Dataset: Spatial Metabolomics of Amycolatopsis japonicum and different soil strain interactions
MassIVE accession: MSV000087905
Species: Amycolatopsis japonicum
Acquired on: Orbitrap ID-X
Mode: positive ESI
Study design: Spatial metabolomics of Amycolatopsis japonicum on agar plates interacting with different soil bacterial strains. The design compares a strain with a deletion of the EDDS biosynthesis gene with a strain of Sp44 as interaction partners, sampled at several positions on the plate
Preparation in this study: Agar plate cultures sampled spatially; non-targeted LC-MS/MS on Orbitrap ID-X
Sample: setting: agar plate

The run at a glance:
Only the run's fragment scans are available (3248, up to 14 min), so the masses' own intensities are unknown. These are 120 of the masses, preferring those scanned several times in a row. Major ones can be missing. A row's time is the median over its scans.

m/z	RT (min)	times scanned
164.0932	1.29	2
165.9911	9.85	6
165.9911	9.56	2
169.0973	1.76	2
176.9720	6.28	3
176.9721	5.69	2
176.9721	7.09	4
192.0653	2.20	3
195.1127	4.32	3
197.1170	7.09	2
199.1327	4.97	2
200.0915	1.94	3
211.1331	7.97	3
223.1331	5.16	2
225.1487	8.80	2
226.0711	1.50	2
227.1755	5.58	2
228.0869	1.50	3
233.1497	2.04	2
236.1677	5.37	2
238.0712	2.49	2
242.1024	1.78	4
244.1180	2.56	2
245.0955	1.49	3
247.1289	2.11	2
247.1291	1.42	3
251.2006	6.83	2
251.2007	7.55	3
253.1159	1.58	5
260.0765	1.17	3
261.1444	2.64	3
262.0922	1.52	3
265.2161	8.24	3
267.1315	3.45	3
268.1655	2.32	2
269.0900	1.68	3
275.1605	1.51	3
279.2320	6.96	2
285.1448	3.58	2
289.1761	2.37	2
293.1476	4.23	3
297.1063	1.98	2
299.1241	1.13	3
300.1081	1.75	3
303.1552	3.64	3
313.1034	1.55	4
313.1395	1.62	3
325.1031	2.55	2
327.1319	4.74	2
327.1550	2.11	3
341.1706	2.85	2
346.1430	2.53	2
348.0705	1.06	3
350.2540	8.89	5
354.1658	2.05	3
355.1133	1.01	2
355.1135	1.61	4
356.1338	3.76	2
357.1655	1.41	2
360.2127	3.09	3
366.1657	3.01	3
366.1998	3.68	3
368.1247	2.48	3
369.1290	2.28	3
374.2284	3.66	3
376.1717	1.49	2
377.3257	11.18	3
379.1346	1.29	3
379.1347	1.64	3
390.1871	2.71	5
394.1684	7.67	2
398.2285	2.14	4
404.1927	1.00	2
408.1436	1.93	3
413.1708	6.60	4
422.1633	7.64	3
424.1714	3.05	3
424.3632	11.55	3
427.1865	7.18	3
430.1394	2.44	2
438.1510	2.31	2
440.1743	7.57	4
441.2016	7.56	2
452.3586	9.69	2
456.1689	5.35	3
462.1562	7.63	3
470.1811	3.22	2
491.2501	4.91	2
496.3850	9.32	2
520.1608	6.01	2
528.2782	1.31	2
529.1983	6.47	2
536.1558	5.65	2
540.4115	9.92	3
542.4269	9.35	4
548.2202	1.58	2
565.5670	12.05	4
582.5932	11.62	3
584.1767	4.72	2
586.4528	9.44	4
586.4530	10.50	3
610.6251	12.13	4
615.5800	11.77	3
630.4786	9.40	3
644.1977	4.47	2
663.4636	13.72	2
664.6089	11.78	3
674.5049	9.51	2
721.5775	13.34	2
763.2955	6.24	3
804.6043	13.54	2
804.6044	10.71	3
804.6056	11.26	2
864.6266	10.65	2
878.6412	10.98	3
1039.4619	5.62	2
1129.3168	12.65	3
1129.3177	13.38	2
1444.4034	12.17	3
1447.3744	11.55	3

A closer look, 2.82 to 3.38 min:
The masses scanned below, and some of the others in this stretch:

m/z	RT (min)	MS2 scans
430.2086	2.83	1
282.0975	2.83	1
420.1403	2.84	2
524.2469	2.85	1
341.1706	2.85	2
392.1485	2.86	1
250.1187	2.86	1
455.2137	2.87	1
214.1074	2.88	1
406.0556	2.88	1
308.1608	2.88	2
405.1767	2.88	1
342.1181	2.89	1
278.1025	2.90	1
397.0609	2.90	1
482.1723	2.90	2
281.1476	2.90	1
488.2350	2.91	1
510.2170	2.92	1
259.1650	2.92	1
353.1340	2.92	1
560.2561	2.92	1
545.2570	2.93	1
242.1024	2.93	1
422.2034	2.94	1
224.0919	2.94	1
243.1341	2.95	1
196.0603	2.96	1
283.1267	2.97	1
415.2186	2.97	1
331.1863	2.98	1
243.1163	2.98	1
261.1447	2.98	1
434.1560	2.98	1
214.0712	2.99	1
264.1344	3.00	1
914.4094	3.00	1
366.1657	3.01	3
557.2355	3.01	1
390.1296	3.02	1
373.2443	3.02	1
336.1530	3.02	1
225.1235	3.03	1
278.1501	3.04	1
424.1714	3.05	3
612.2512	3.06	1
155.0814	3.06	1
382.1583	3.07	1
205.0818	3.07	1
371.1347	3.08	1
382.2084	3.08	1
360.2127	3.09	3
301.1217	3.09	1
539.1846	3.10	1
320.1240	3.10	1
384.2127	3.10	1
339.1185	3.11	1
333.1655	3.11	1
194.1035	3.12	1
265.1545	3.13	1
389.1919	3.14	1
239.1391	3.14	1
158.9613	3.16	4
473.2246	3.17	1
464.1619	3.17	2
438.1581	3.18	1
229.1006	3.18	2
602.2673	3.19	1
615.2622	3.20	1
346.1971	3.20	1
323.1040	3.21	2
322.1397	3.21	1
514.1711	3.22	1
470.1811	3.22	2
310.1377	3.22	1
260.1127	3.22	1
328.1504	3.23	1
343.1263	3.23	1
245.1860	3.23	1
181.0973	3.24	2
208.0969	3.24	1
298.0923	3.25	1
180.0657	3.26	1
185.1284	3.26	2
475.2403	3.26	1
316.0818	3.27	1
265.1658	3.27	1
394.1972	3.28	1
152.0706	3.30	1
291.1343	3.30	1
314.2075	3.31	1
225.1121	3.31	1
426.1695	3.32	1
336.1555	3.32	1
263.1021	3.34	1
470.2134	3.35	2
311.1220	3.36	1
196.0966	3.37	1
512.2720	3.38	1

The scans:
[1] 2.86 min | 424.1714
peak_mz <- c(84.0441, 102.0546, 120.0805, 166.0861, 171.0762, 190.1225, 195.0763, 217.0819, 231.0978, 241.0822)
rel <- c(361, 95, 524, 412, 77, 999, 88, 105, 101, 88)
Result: Tentatively Glu-Glu-Phe, NC(CCC(=O)O)C(=O)NC(CCC(=O)O)C(=O)NC(Cc1ccccc1)C(=O)O or a related isomer (C19H25N3O8, [M+H]+). Confidence 0.60. Likely class: Polypeptides.
Peak formulas, by exact mass: 84.0441 C4H6NO+; 102.0546 C4H8NO2+; 120.0805 C8H10N+; 166.0861 C9H12NO2+; 171.0762 C7H11N2O3+; 190.1225 C12H16NO+; 195.0763 C9H11N2O3+; 217.0819 C8H13N2O5+; 231.0978 C9H15N2O5+; 241.0822 C10H13N2O5+

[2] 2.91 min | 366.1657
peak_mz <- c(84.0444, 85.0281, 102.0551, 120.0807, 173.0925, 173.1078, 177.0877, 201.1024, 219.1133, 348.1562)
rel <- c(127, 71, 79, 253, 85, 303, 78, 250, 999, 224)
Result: Tentatively Ala-Glu-Phe, CC(N)C(=O)NC(CCC(=O)O)C(=O)NC(Cc1ccccc1)C(=O)O or a related isomer (C17H23N3O6, [M+H]+). Confidence 0.51.
Peak formulas, by exact mass: 84.0444 C4H6NO+; 85.0281 C4H5O2+; 102.0551 C4H8NO2+; 120.0807 C8H10N+; 173.0925 C7H13N2O3+; 173.1078 C11H13N2+; 177.0877 C6H13N2O4+; 201.1024 C12H13N2O+; 219.1133 C12H15N2O2+; 348.1562 C17H22N3O5+ loss of H2O

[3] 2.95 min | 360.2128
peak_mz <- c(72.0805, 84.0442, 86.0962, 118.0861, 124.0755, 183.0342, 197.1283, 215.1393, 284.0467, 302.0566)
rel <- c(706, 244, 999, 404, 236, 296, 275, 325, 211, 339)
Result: Best ion formula, uncertain: C16H30N3O6+. Confidence 0.81.
Structure candidates for C16H29N3O6 [M+H]+, most likely first: Ile-Glu-Val, CCC(C)C(N)C(=O)NC(CCC(=O)O)C(=O)NC(C(=O)O)C(C)C 0.11; Glu-Ile-Val, CCC(C)C(NC(=O)C(N)CCC(=O)O)C(=O)NC(C(=O)O)C(C)C 0.08; CCCC(NC(=O)C(CC(C)C)NC(=O)CCC(N)C(=O)O)C(=O)O 0.07; Leu-Glu-Val, CC(C)CC(N)C(=O)NC(CCC(=O)O)C(=O)NC(C(=O)O)C(C)C 0.06; none of these 0.68
Peak formulas, by exact mass: 72.0805 C4H10N+; 84.0442 C4H6NO+; 86.0962 C5H12N+; 118.0861 C5H12NO2+; 124.0755 C7H10NO+; 197.1283 C10H17N2O2+; 215.1393 C10H19N2O3+

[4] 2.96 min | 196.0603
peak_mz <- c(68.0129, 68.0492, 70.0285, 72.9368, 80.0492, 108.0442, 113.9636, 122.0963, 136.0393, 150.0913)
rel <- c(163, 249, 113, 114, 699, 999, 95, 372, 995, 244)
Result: Ion formula C9H10NO4+; adduct and structure open. Confidence 1.00.
Peak formulas, by exact mass: 68.0129 C3H2NO+; 68.0492 C4H6N+; 70.0285 C3H4NO+; 80.0492 C5H6N+; 108.0442 C6H6NO+ loss of C3H4O3; 136.0393 C7H6NO2+ loss of C2H4O2

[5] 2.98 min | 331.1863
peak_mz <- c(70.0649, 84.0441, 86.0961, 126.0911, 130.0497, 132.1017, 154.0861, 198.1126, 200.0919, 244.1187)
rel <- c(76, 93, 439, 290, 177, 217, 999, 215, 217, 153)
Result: C15H27N2O6+; most likely C15H26N2O6 as [M+H]+. No structure assigned. Confidence 0.98. Likely class: Carboxylic acids and derivatives.
Peak formulas, by exact mass: 70.0649 C4H8N+; 84.0441 C4H6NO+; 86.0961 C5H12N+; 126.0911 C7H12NO+; 130.0497 C5H8NO3+; 132.1017 C6H14NO2+; 154.0861 C8H12NO2+; 198.1126 C10H16NO3+; 200.0919 C9H14NO4+

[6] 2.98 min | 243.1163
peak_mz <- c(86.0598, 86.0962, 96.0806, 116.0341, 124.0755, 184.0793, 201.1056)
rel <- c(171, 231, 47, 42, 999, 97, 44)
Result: Ion formula C11H19N2O2S+; adduct and structure open. Confidence 0.94.
Peak formulas, by exact mass: 86.0598 C4H8NO+; 86.0962 C5H12N+; 96.0806 C6H10N+; 124.0755 C7H10NO+; 184.0793 C9H14NOS+ loss of C2H5NO; 201.1056 C9H17N2OS+ loss of C2H2O

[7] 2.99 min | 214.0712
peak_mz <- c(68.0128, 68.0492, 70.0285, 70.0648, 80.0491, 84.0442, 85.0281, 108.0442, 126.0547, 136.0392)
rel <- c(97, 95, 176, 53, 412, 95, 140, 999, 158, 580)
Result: C9H12NO5+; most likely C9H11NO5 as [M+H]+. No structure assigned. Confidence 0.98.
Peak formulas, by exact mass: 68.0128 C3H2NO+; 68.0492 C4H6N+; 70.0285 C3H4NO+; 70.0648 C4H8N+; 80.0491 C5H6N+; 84.0442 C4H6NO+; 85.0281 C4H5O2+; 108.0442 C6H6NO+; 126.0547 C6H8NO2+ loss of C3H4O3; 136.0392 C7H6NO2+ loss of C2H6O3

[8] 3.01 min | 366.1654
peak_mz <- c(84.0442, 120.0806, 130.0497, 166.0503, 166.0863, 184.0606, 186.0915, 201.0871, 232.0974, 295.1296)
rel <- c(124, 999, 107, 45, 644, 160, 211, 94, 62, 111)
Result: C17H24N3O6+; most likely C17H23N3O6 as [M+H]+. No structure assigned. Confidence 1.00. Likely class: Carboxylic acids and derivatives.
Structure candidates for C17H23N3O6 [M+H]+, most likely first: CC(N)C(=O)NC(CCC(=O)NC(Cc1ccccc1)C(=O)O)C(=O)O (in silico) 0.22; none of these 0.78
Peak formulas, by exact mass: 84.0442 C4H6NO+; 120.0806 C8H10N+; 130.0497 C5H8NO3+; 166.0503 C8H8NO3+; 166.0863 C9H12NO2+; 184.0606 C8H10NO4+; 186.0915 C12H12NO+; 201.0871 C8H13N2O4+; 232.0974 C13H14NO3+; 295.1296 C14H19N2O5+ loss of C3H5NO

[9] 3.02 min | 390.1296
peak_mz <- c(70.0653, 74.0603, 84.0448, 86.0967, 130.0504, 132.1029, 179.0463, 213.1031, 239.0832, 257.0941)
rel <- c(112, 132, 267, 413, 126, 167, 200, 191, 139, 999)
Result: By mass alone: 86.0967 C5H12N+, 84.0448 C4H6NO+, 74.0603 C3H8NO+, 70.0653 C4H8N+.

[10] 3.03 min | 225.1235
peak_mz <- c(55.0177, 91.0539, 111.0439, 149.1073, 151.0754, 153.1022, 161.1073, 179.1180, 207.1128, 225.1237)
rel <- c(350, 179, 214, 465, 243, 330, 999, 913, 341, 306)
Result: C11H17N2O3+; most likely C11H16N2O3 as [M+H]+. No structure assigned. Confidence 0.84.
Peak formulas, by exact mass: 55.0177 C3H3O+; 91.0539 C7H7+; 111.0439 C6H7O2+; 149.1073 C9H13N2+ loss of C2H4O3; 151.0754 C9H11O2+ loss of C2H6N2O; 153.1022 C8H13N2O+ loss of C3H4O2; 161.1073 C10H13N2+ loss of CH2O2 + H2O; 179.1180 C10H15N2O+ loss of CH2O2; 207.1128 C11H15N2O2+ loss of H2O; 225.1237 C11H17N2O3+ (precursor)

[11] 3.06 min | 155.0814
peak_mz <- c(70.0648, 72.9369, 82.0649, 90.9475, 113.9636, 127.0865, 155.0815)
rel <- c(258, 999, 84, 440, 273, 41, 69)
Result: Best ion formula, uncertain: C7H11N2O2+. Much of the strong signal is not assigned to this ion.

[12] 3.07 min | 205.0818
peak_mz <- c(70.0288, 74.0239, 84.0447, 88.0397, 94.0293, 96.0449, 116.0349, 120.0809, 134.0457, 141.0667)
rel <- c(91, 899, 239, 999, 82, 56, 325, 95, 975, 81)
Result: C7H13N2O5+; most likely C7H12N2O5 as [M+H]+. No structure assigned. Confidence 0.94. Likely class: Carboxylic acids and derivatives.
Structure candidates for C7H12N2O5 [M+H]+, most likely first: Ala-asp, CC(N)C(=O)NC(CC(=O)O)C(=O)O 0.27; none of these 0.73
Peak formulas, by exact mass: 70.0288 C3H4NO+; 74.0239 C2H4NO2+; 84.0447 C4H6NO+; 88.0397 C3H6NO2+; 94.0293 C5H4NO+; 96.0449 C5H6NO+; 116.0349 C4H6NO3+ loss of C3H7NO2

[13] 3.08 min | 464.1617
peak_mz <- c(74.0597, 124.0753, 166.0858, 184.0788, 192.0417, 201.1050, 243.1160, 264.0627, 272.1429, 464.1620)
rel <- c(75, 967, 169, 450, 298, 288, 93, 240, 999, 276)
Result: By mass alone: 124.0753 C7H10NO+, 74.0597 C3H8NO+.

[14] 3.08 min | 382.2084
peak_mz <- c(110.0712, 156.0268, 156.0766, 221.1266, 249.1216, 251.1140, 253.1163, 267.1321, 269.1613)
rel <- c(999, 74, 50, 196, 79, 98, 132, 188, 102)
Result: C17H28N5O5+; most likely C17H27N5O5 as [M+H]+. No structure assigned. Confidence 0.99.
Peak formulas, by exact mass: 110.0712 C5H8N3+; 156.0766 C6H10N3O2+; 221.1266 C10H15N5O+•; 251.1140 C11H15N4O3+; 253.1163 C10H15N5O3+•; 267.1321 C11H17N5O3+•; 269.1613 C12H21N4O3+

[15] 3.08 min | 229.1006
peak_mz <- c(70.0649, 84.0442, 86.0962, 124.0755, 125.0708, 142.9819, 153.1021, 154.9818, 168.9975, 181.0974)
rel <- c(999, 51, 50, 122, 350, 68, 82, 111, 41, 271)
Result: C10H17N2O2S+; most likely C10H16N2O2S as [M+H]+. No structure assigned. Confidence 0.94.
Structure candidates for C10H16N2O2S [M+H]+, most likely first: cyclo(methionylpropyl), CSCCC1NC(=O)C2CCCN2C1=O 0.31; none of these 0.69
Peak formulas, by exact mass: 70.0649 C4H8N+; 84.0442 C4H6NO+; 86.0962 C5H12N+; 124.0755 C7H10NO+; 125.0708 C6H9N2O+; 153.1021 C8H13N2O+ loss of C2H4OS; 181.0974 C9H13N2O2+ loss of CH4S

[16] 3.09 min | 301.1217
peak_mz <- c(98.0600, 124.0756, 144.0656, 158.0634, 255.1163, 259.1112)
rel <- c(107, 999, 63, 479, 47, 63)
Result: C13H21N2O4S+; most likely C13H20N2O4S as [M+H]+. No structure assigned. Confidence 0.86. Likely class: Carboxylic acids and derivatives.
Peak formulas, by exact mass: 98.0600 C5H8NO+; 124.0756 C7H10NO+; 144.0656 C6H10NO3+; 158.0634 C7H12NOS+; 255.1163 C12H19N2O2S+ loss of CH2O2; 259.1112 C11H19N2O3S+ loss of C2H2O

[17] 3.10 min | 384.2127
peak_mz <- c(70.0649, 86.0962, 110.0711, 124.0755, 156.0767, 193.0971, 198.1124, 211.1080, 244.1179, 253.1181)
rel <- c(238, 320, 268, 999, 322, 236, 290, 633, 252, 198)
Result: Best ion formula, uncertain: C18H30N3O6+. Confidence 0.51.
Peak formulas, by exact mass: 70.0649 C4H8N+; 86.0962 C5H12N+; 110.0711 C5H8N3+; 124.0755 C7H10NO+; 156.0767 C6H10N3O2+; 193.0971 C10H13N2O2+; 198.1124 C10H16NO3+; 211.1080 C10H15N2O3+; 244.1179 C11H18NO5+; 253.1181 C12H17N2O4+

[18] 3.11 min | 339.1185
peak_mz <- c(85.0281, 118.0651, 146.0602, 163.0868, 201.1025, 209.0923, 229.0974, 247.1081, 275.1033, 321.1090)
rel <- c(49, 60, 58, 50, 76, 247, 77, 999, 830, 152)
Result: C15H19N2O7+; most likely C15H18N2O7 as [M+H]+. No structure assigned. Confidence 0.94. Likely class: Carboxylic acids and derivatives.
Peak formulas, by exact mass: 85.0281 C4H5O2+; 118.0651 C8H8N+; 146.0602 C9H8NO+; 163.0868 C9H11N2O+; 201.1025 C12H13N2O+; 209.0923 C10H13N2O3+; 229.0974 C13H13N2O2+; 247.1081 C13H15N2O3+ loss of C2H4O4; 275.1033 C14H15N2O4+ loss of CH2O2 + H2O

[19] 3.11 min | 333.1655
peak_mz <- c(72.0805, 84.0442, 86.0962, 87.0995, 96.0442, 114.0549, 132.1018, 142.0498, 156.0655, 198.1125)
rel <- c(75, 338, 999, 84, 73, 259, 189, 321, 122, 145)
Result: C14H25N2O7+; most likely C14H24N2O7 as [M+H]+. No structure assigned. Confidence 0.97. Likely class: Carboxylic acids and derivatives.
Peak formulas, by exact mass: 72.0805 C4H10N+; 84.0442 C4H6NO+; 86.0962 C5H12N+; 96.0442 C5H6NO+; 114.0549 C5H8NO2+; 132.1018 C6H14NO2+; 142.0498 C6H8NO3+; 156.0655 C7H10NO3+; 198.1125 C10H16NO3+

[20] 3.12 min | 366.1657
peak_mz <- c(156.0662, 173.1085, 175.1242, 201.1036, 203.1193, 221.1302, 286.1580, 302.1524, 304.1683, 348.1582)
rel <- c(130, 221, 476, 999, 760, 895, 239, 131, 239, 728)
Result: Ion formula C17H24N3O6+; adduct and structure open. This scan alone may not settle the call.

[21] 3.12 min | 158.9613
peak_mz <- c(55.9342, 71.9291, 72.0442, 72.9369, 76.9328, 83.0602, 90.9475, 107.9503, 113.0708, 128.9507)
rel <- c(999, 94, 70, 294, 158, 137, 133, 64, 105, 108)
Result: Likely salt cluster ion. Confidence 0.80.

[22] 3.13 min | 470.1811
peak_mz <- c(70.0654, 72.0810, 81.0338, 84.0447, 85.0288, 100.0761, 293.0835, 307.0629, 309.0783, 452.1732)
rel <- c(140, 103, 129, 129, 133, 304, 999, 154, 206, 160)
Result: Ion formula C25H28NO8+; adduct and structure open.

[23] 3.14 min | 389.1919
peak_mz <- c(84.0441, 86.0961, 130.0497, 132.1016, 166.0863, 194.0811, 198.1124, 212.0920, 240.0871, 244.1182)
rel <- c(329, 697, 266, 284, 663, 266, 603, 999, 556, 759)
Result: C17H29N2O8+; most likely C17H28N2O8 as [M+H]+. No structure assigned. Confidence 0.97. Likely class: Carboxylic acids and derivatives.
Peak formulas, by exact mass: 84.0441 C4H6NO+; 86.0961 C5H12N+; 130.0497 C5H8NO3+; 132.1016 C6H14NO2+; 166.0863 C9H12NO2+; 194.0811 C10H12NO3+; 198.1124 C10H16NO3+; 212.0920 C10H14NO4+; 240.0871 C11H14NO5+; 244.1182 C11H18NO5+

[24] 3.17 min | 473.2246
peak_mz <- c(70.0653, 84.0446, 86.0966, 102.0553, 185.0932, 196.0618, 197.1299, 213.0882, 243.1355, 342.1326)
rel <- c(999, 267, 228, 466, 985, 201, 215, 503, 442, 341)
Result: C20H33N4O9+; most likely C20H32N4O9 as [M+H]+. No structure assigned. Confidence 1.00.
Peak formulas, by exact mass: 70.0653 C4H8N+; 84.0446 C4H6NO+; 86.0966 C5H12N+; 102.0553 C4H8NO2+; 243.1355 C14H17N3O+•; 342.1326 C19H20NO5+

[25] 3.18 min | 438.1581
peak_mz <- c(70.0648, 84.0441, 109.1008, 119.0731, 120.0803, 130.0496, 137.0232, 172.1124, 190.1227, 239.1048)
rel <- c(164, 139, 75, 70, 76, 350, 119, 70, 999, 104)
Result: C21H28NO7S+; most likely C21H27NO7S as [M+H]+. No structure assigned. Confidence 0.75. Likely class: Carboxylic acids and derivatives. This scan alone may not settle the call.
Peak formulas, by exact mass: 70.0648 C4H8N+; 84.0441 C4H6NO+; 109.1008 C8H13+; 120.0803 C8H10N+; 130.0496 C5H8NO3+; 137.0232 C7H5O3+; 172.1124 C12H14N+; 190.1227 C12H16NO+

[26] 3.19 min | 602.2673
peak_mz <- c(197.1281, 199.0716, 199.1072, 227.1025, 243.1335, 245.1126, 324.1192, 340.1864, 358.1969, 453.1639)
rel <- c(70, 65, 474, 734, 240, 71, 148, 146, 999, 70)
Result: C25H40N5O12+; most likely C25H39N5O12 as [M+H]+. No structure assigned. Confidence 0.99. Likely class: Polypeptides.
Peak formulas, by exact mass: 197.1281 C10H17N2O2+; 199.0716 C8H11N2O4+; 199.1072 C9H15N2O3+; 227.1025 C10H15N2O4+; 243.1335 C11H19N2O4+; 245.1126 C10H17N2O5+; 324.1192 C14H18N3O6+; 340.1864 C16H26N3O5+; 358.1969 C16H28N3O6+; 453.1639 C24H25N2O7+

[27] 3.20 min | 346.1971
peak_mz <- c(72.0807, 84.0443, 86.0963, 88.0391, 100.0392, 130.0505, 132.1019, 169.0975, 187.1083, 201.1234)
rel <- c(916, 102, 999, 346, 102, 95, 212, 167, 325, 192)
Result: C15H28N3O6+; most likely C15H27N3O6 as [M+H]+. No structure assigned. Confidence 0.96. Likely class: Polypeptides.
Structure candidates for C15H27N3O6 [M+H]+, most likely first: Val-Asp-Ile, CCC(C)C(NC(=O)C(CC(=O)O)NC(=O)C(N)C(C)C)C(=O)O 0.09; Val-Asp-Leu, CC(C)CC(NC(=O)C(CC(=O)O)NC(=O)C(N)C(C)C)C(=O)O 0.07; none of these 0.84
Peak formulas, by exact mass: 72.0807 C4H10N+; 84.0443 C4H6NO+; 86.0963 C5H12N+; 88.0391 C3H6NO2+; 100.0392 C4H6NO2+; 130.0505 C5H8NO3+; 132.1019 C6H14NO2+; 169.0975 C8H13N2O2+; 187.1083 C8H15N2O3+; 201.1234 C9H17N2O3+

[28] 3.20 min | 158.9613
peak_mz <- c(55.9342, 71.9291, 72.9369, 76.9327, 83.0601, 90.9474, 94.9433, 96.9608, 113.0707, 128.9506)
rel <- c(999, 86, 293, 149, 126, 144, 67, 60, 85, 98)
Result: Likely salt cluster ion. Confidence 0.80.

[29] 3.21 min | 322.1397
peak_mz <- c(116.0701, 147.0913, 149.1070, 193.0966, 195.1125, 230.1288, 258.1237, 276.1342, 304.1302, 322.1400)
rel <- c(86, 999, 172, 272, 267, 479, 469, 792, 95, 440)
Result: C15H20N3O5+; most likely C15H19N3O5 as [M+H]+. No structure assigned. Confidence 0.87. Likely class: Carboxylic acids and derivatives.
Peak formulas, by exact mass: 116.0701 C5H10NO2+; 147.0913 C9H11N2+; 149.1070 C9H13N2+; 193.0966 C10H13N2O2+; 195.1125 C10H15N2O2+; 230.1288 C13H16N3O+ loss of C2H4O4; 258.1237 C14H16N3O2+ loss of CH2O2 + H2O; 276.1342 C14H18N3O3+ loss of CH2O2; 322.1400 C15H20N3O5+ (precursor)

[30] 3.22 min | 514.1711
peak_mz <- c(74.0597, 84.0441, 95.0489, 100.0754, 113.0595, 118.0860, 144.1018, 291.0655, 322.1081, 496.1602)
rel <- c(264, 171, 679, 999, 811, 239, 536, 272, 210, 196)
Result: Ion formula C26H28NO10+; adduct and structure open. Confidence 0.98.
Peak formulas, by exact mass: 74.0597 C3H8NO+; 84.0441 C4H6NO+; 95.0489 C6H7O+; 100.0754 C5H10NO+; 113.0595 C6H9O2+; 118.0860 C5H12NO2+; 144.1018 C7H14NO2+; 291.0655 C18H11O4+; 322.1081 C19H16NO4+; 496.1602 C26H26NO9+ loss of H2O

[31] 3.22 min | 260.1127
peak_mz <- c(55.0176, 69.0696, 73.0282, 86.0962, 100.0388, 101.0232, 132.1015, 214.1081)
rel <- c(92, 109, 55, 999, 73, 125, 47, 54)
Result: C11H18NO6+; most likely C11H17NO6 as [M+H]+. No structure assigned. Confidence 0.97. Likely class: Carboxylic acids and derivatives.
Peak formulas, by exact mass: 55.0176 C3H3O+; 69.0696 C5H9+; 73.0282 C3H5O2+; 86.0962 C5H12N+; 100.0388 C4H6NO2+; 101.0232 C4H5O3+; 132.1015 C6H14NO2+

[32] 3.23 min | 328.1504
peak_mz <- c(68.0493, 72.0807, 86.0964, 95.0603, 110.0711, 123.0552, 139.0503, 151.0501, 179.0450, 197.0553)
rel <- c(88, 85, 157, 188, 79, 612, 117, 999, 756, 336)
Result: C14H22N3O6+; most likely C14H21N3O6 as [M+H]+. No structure assigned. Confidence 0.81. Likely class: Carboxylic acids and derivatives.
Peak formulas, by exact mass: 68.0493 C4H6N+; 72.0807 C4H10N+; 86.0964 C5H12N+; 95.0603 C5H7N2+; 110.0711 C5H8N3+; 123.0552 C6H7N2O+; 139.0503 C6H7N2O2+; 151.0501 C7H7N2O2+; 179.0450 C8H7N2O3+; 197.0553 C8H9N2O4+

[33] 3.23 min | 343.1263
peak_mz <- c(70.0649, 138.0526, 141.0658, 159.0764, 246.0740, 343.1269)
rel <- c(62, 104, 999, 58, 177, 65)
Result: C16H20N2NaO5+; most likely C16H20N2O5 as [M+Na]+. No structure assigned. Confidence 0.85. Likely class: Carboxylic acids and derivatives. Another ion of the same compound would help confirm this.
Peak formulas, by exact mass: 70.0649 C4H8N+; 138.0526 C5H9NNaO2+; 141.0658 C6H9N2O2+; 159.0764 C6H11N2O3+; 246.0740 C11H13NNaO4+ loss of C5H7NO; 343.1269 C16H20N2NaO5+ (precursor)

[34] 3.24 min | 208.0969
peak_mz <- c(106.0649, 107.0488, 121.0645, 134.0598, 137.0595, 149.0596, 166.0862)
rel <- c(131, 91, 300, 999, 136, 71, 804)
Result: Ion formula C11H14NO3+; adduct and structure open. Confidence 1.00.
Peak formulas, by exact mass: 106.0649 C7H8N+; 107.0488 C7H7O+; 121.0645 C8H9O+ loss of C3H5NO2; 134.0598 C8H8NO+ loss of C3H6O2; 137.0595 C8H9O2+ loss of C3H5NO; 149.0596 C9H9O2+ loss of C2H5NO; 166.0862 C9H12NO2+ loss of C2H2O

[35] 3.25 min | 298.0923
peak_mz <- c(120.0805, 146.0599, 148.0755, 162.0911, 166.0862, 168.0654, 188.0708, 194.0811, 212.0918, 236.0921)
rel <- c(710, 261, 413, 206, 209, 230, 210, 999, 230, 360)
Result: C13H16NO7+; most likely C13H15NO7 as [M+H]+. No structure assigned. Confidence 0.96. Likely class: Carboxylic acids and derivatives.
Peak formulas, by exact mass: 120.0805 C8H10N+; 146.0599 C9H8NO+; 148.0755 C9H10NO+; 162.0911 C10H12NO+; 166.0862 C9H12NO2+; 168.0654 C8H10NO3+; 188.0708 C11H10NO2+; 194.0811 C10H12NO3+; 212.0918 C10H14NO4+ loss of C3H2O3; 236.0921 C12H14NO4+ loss of CH2O3

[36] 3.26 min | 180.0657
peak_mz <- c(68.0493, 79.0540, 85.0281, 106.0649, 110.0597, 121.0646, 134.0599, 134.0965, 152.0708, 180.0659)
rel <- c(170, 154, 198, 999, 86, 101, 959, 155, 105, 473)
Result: Ion formula C9H10NO3+; adduct and structure open. Confidence 1.00.
Structure candidates, most likely first: 2-pyrrol-1-ylpentanedioic acid, O=C(O)CCC(C(=O)O)n1cccc1 as [M+H-H2O]+ 0.21; 8-oxo-6,7-dihydro-5H-indolizine-5-carboxylic acid, O=C1CCC(C(=O)O)n2cccc21 as [M+H]+ 0.03; none of these 0.76
Peak formulas, by exact mass: 68.0493 C4H6N+; 79.0540 C6H7+; 85.0281 C4H5O2+ loss of C5H5NO; 106.0649 C7H8N+ loss of C2H2O3; 110.0597 C6H8NO+ loss of C3H2O2; 121.0646 C8H9O+ loss of CHNO2; 134.0599 C8H8NO+ loss of CH2O2; 152.0708 C8H10NO2+ loss of CO; 180.0659 C9H10NO3+ (precursor)

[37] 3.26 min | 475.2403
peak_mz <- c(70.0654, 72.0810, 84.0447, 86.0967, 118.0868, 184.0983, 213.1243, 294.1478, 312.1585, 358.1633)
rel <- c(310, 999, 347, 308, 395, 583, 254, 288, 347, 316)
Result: C20H35N4O9+; most likely C20H34N4O9 as [M+H]+. No structure assigned. Confidence 0.96. Likely class: Carboxylic acids and derivatives.
Structure candidates for C20H34N4O9 [M+H]+, most likely first: CC(C)C(NC(=O)CCC(N)C(=O)NC(CCC(=O)NC(C(=O)O)C(C)C)C(=O)O)C(=O)O (in silico) 0.15; none of these 0.85
Peak formulas, by exact mass: 70.0654 C4H8N+; 72.0810 C4H10N+; 84.0447 C4H6NO+; 86.0967 C5H12N+; 118.0868 C5H12NO2+; 184.0983 C12H12N2+•; 294.1478 C19H20NO2+; 312.1585 C19H22NO3+; 358.1633 C18H22N4O4+•

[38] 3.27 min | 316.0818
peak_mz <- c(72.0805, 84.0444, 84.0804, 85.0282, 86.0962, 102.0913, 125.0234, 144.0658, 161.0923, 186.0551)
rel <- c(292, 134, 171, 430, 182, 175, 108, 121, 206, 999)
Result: C16H14NO6+ fits the precursor's mass; [M+H]+ of C16H13NO6. Structure not assigned.
Peak formulas, by exact mass: 84.0444 C4H6NO+; 85.0282 C4H5O2+; 125.0234 C6H5O3+; 186.0551 C11H8NO2+

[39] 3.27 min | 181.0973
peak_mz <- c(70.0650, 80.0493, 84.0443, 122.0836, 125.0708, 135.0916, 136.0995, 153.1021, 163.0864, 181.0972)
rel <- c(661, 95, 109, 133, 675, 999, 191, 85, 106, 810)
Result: Ion formula C9H13N2O2+; adduct and structure open. Confidence 0.98.
Peak formulas, by exact mass: 70.0650 C4H8N+; 80.0493 C5H6N+; 84.0443 C4H6NO+ loss of C5H7NO; 122.0836 C7H10N2+•; 125.0708 C6H9N2O+ loss of C3H4O; 135.0916 C8H11N2+ loss of CH2O2; 136.0995 C8H12N2+•; 153.1021 C8H13N2O+ loss of CO; 163.0864 C9H11N2O+ loss of H2O; 181.0972 C9H13N2O2+ (precursor)

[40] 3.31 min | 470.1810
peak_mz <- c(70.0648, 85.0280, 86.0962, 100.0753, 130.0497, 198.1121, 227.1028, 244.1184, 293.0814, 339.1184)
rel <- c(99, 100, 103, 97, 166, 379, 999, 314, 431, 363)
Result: Best ion formula, uncertain: C25H28NO8+. This scan alone may not settle the call. Confidence 0.88.
Peak formulas, by exact mass: 70.0648 C4H8N+; 85.0280 C4H5O2+; 86.0962 C5H12N+; 100.0753 C5H10NO+; 130.0497 C5H8NO3+; 198.1121 C10H16NO3+; 244.1184 C11H18NO5+; 293.0814 C18H13O4+

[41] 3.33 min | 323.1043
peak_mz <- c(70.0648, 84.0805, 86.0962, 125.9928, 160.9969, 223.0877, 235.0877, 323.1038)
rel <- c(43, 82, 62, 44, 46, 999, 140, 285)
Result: By mass alone: 86.0962 C5H12N+, 84.0805 C5H10N+.

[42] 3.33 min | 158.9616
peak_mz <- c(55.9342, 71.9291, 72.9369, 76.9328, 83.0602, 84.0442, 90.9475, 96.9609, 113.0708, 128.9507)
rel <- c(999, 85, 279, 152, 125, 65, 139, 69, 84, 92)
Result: Likely salt cluster ion. Confidence 0.80.

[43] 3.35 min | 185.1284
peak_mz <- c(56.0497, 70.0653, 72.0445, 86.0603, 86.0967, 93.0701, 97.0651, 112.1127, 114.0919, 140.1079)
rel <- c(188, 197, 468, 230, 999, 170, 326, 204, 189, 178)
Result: Ion formula C9H17N2O2+; adduct and structure open. Confidence 0.98. Likely class: Carboxylic acids and derivatives.
Structure candidates for C9H16N2O2 [M+H]+, most likely first: 3-methyl-6-(2-methylpropyl)piperazine-2,5-dione, CC(C)CC1NC(=O)C(C)NC1=O 0.16; none of these 0.84
Peak formulas, by exact mass: 56.0497 C3H6N+; 70.0653 C4H8N+; 72.0445 C3H6NO+; 86.0603 C4H8NO+ loss of C5H9NO; 86.0967 C5H12N+ loss of C4H5NO2; 93.0701 C7H9+ loss of C2H8N2O2; 97.0651 C6H9O+ loss of C3H8N2O; 112.1127 C7H14N+ loss of C2H3NO2; 114.0919 C6H12NO+ loss of C3H5NO

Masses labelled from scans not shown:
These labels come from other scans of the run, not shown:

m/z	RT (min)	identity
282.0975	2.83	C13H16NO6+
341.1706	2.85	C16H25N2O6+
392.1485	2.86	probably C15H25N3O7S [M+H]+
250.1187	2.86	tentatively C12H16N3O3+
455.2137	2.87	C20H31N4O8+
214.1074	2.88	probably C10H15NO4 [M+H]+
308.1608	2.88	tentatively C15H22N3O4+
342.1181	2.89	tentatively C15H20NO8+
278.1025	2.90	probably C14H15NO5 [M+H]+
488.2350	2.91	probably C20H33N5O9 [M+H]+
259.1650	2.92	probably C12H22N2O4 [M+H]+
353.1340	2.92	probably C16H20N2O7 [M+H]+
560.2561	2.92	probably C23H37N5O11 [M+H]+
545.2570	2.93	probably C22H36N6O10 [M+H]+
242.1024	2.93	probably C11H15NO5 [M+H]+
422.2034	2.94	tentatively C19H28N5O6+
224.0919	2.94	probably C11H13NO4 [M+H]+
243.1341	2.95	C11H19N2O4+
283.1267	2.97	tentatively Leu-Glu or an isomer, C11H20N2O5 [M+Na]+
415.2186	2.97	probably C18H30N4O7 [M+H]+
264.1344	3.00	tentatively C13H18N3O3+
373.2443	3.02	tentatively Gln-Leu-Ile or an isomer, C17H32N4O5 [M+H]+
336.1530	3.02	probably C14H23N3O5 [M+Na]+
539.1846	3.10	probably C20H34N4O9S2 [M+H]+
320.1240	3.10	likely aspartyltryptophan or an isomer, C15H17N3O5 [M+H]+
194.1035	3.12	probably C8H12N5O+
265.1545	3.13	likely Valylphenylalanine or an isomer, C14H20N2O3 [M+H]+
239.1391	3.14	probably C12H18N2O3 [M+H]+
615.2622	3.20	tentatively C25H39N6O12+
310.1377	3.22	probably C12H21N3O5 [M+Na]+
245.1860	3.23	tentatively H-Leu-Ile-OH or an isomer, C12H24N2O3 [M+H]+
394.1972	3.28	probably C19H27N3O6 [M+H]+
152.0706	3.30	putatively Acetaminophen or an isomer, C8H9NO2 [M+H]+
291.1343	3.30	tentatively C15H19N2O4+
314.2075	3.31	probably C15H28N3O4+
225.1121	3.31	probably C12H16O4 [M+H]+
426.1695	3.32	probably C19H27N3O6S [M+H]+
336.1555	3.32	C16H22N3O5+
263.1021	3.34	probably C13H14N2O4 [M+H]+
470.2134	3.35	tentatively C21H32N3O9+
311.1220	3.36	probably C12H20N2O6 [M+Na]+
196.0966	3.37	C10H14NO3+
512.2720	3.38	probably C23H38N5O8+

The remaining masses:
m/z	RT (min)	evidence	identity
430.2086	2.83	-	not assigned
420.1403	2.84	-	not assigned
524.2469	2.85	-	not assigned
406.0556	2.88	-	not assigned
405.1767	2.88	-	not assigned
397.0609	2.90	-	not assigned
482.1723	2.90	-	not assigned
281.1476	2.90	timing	probably [M+Na]+ of the molecule that gives 259.1650 (C12H22N2O4)
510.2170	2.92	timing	probably [M+Na]+ of the molecule that gives 488.2350 (C20H33N5O9)
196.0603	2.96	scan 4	C9H10NO4+
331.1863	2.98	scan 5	probably C15H26N2O6 [M+H]+
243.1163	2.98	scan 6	C11H19N2O2S+
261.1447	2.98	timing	probably [M+H]+ of the molecule that gives 283.1267 (tentatively Leu-Glu or an isomer)
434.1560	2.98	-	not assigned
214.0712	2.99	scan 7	probably C9H11NO5 [M+H]+
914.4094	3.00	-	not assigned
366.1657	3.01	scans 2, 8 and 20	tentatively Ala-Glu-Phe or an isomer, C17H23N3O6 [M+H]+
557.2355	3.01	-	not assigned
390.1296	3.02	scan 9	not assigned
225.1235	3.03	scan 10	probably C11H16N2O3 [M+H]+
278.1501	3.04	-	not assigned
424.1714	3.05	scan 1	tentatively Glu-Glu-Phe or an isomer, C19H25N3O8 [M+H]+
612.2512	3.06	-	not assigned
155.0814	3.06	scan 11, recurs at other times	tentatively C7H11N2O2+ (the spectrum may be mixed) (perhaps background, or a peak's tail)
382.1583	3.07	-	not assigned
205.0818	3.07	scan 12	probably C7H12N2O5 [M+H]+
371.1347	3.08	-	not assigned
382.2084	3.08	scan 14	probably C17H27N5O5 [M+H]+
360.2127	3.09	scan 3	tentatively C16H30N3O6+
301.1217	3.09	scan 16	probably C13H20N2O4S [M+H]+
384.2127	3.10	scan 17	tentatively C18H30N3O6+
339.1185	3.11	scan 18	probably C15H18N2O7 [M+H]+
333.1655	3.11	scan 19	probably C14H24N2O7 [M+H]+
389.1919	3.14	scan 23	probably C17H28N2O8 [M+H]+
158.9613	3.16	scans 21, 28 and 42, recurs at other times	probably a salt cluster ion (perhaps background, or a peak's tail)
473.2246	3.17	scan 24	probably C20H32N4O9 [M+H]+
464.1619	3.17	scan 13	not assigned
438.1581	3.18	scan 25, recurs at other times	probably C21H27NO7S [M+H]+ (perhaps background, or a peak's tail)
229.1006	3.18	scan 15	probably C10H16N2O2S [M+H]+
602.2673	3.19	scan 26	probably C25H39N5O12 [M+H]+
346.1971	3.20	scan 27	probably C15H27N3O6 [M+H]+
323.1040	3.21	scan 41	not assigned
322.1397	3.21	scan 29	probably C15H19N3O5 [M+H]+
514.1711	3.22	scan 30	C26H28NO10+
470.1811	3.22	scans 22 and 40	probably C25H28NO8+
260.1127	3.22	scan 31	probably C11H17NO6 [M+H]+
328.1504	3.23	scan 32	probably C14H21N3O6 [M+H]+
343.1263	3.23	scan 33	probably C16H20N2O5 [M+Na]+
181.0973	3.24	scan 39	C9H13N2O2+
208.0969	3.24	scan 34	C11H14NO3+
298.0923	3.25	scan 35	probably C13H15NO7 [M+H]+
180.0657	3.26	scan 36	C9H10NO3+
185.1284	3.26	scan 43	C9H17N2O2+
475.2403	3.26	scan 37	probably C20H34N4O9 [M+H]+
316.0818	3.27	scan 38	probably C16H13NO6 [M+H]+
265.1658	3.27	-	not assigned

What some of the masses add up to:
- At 2.91 min, 2 masses probably come from one molecule, C20H33N5O9: 488.2350 [M+H]+ and 510.2170 [M+Na]+.
- At 2.92 min, 2 masses probably come from one molecule, C12H22N2O4: 259.1650 [M+H]+ and 281.1476 [M+Na]+.
- At 2.97 min, 2 masses probably come from one molecule, tentatively Leu-Glu or an isomer (C11H20N2O5): 283.1267 [M+Na]+ and 261.1447 [M+H]+.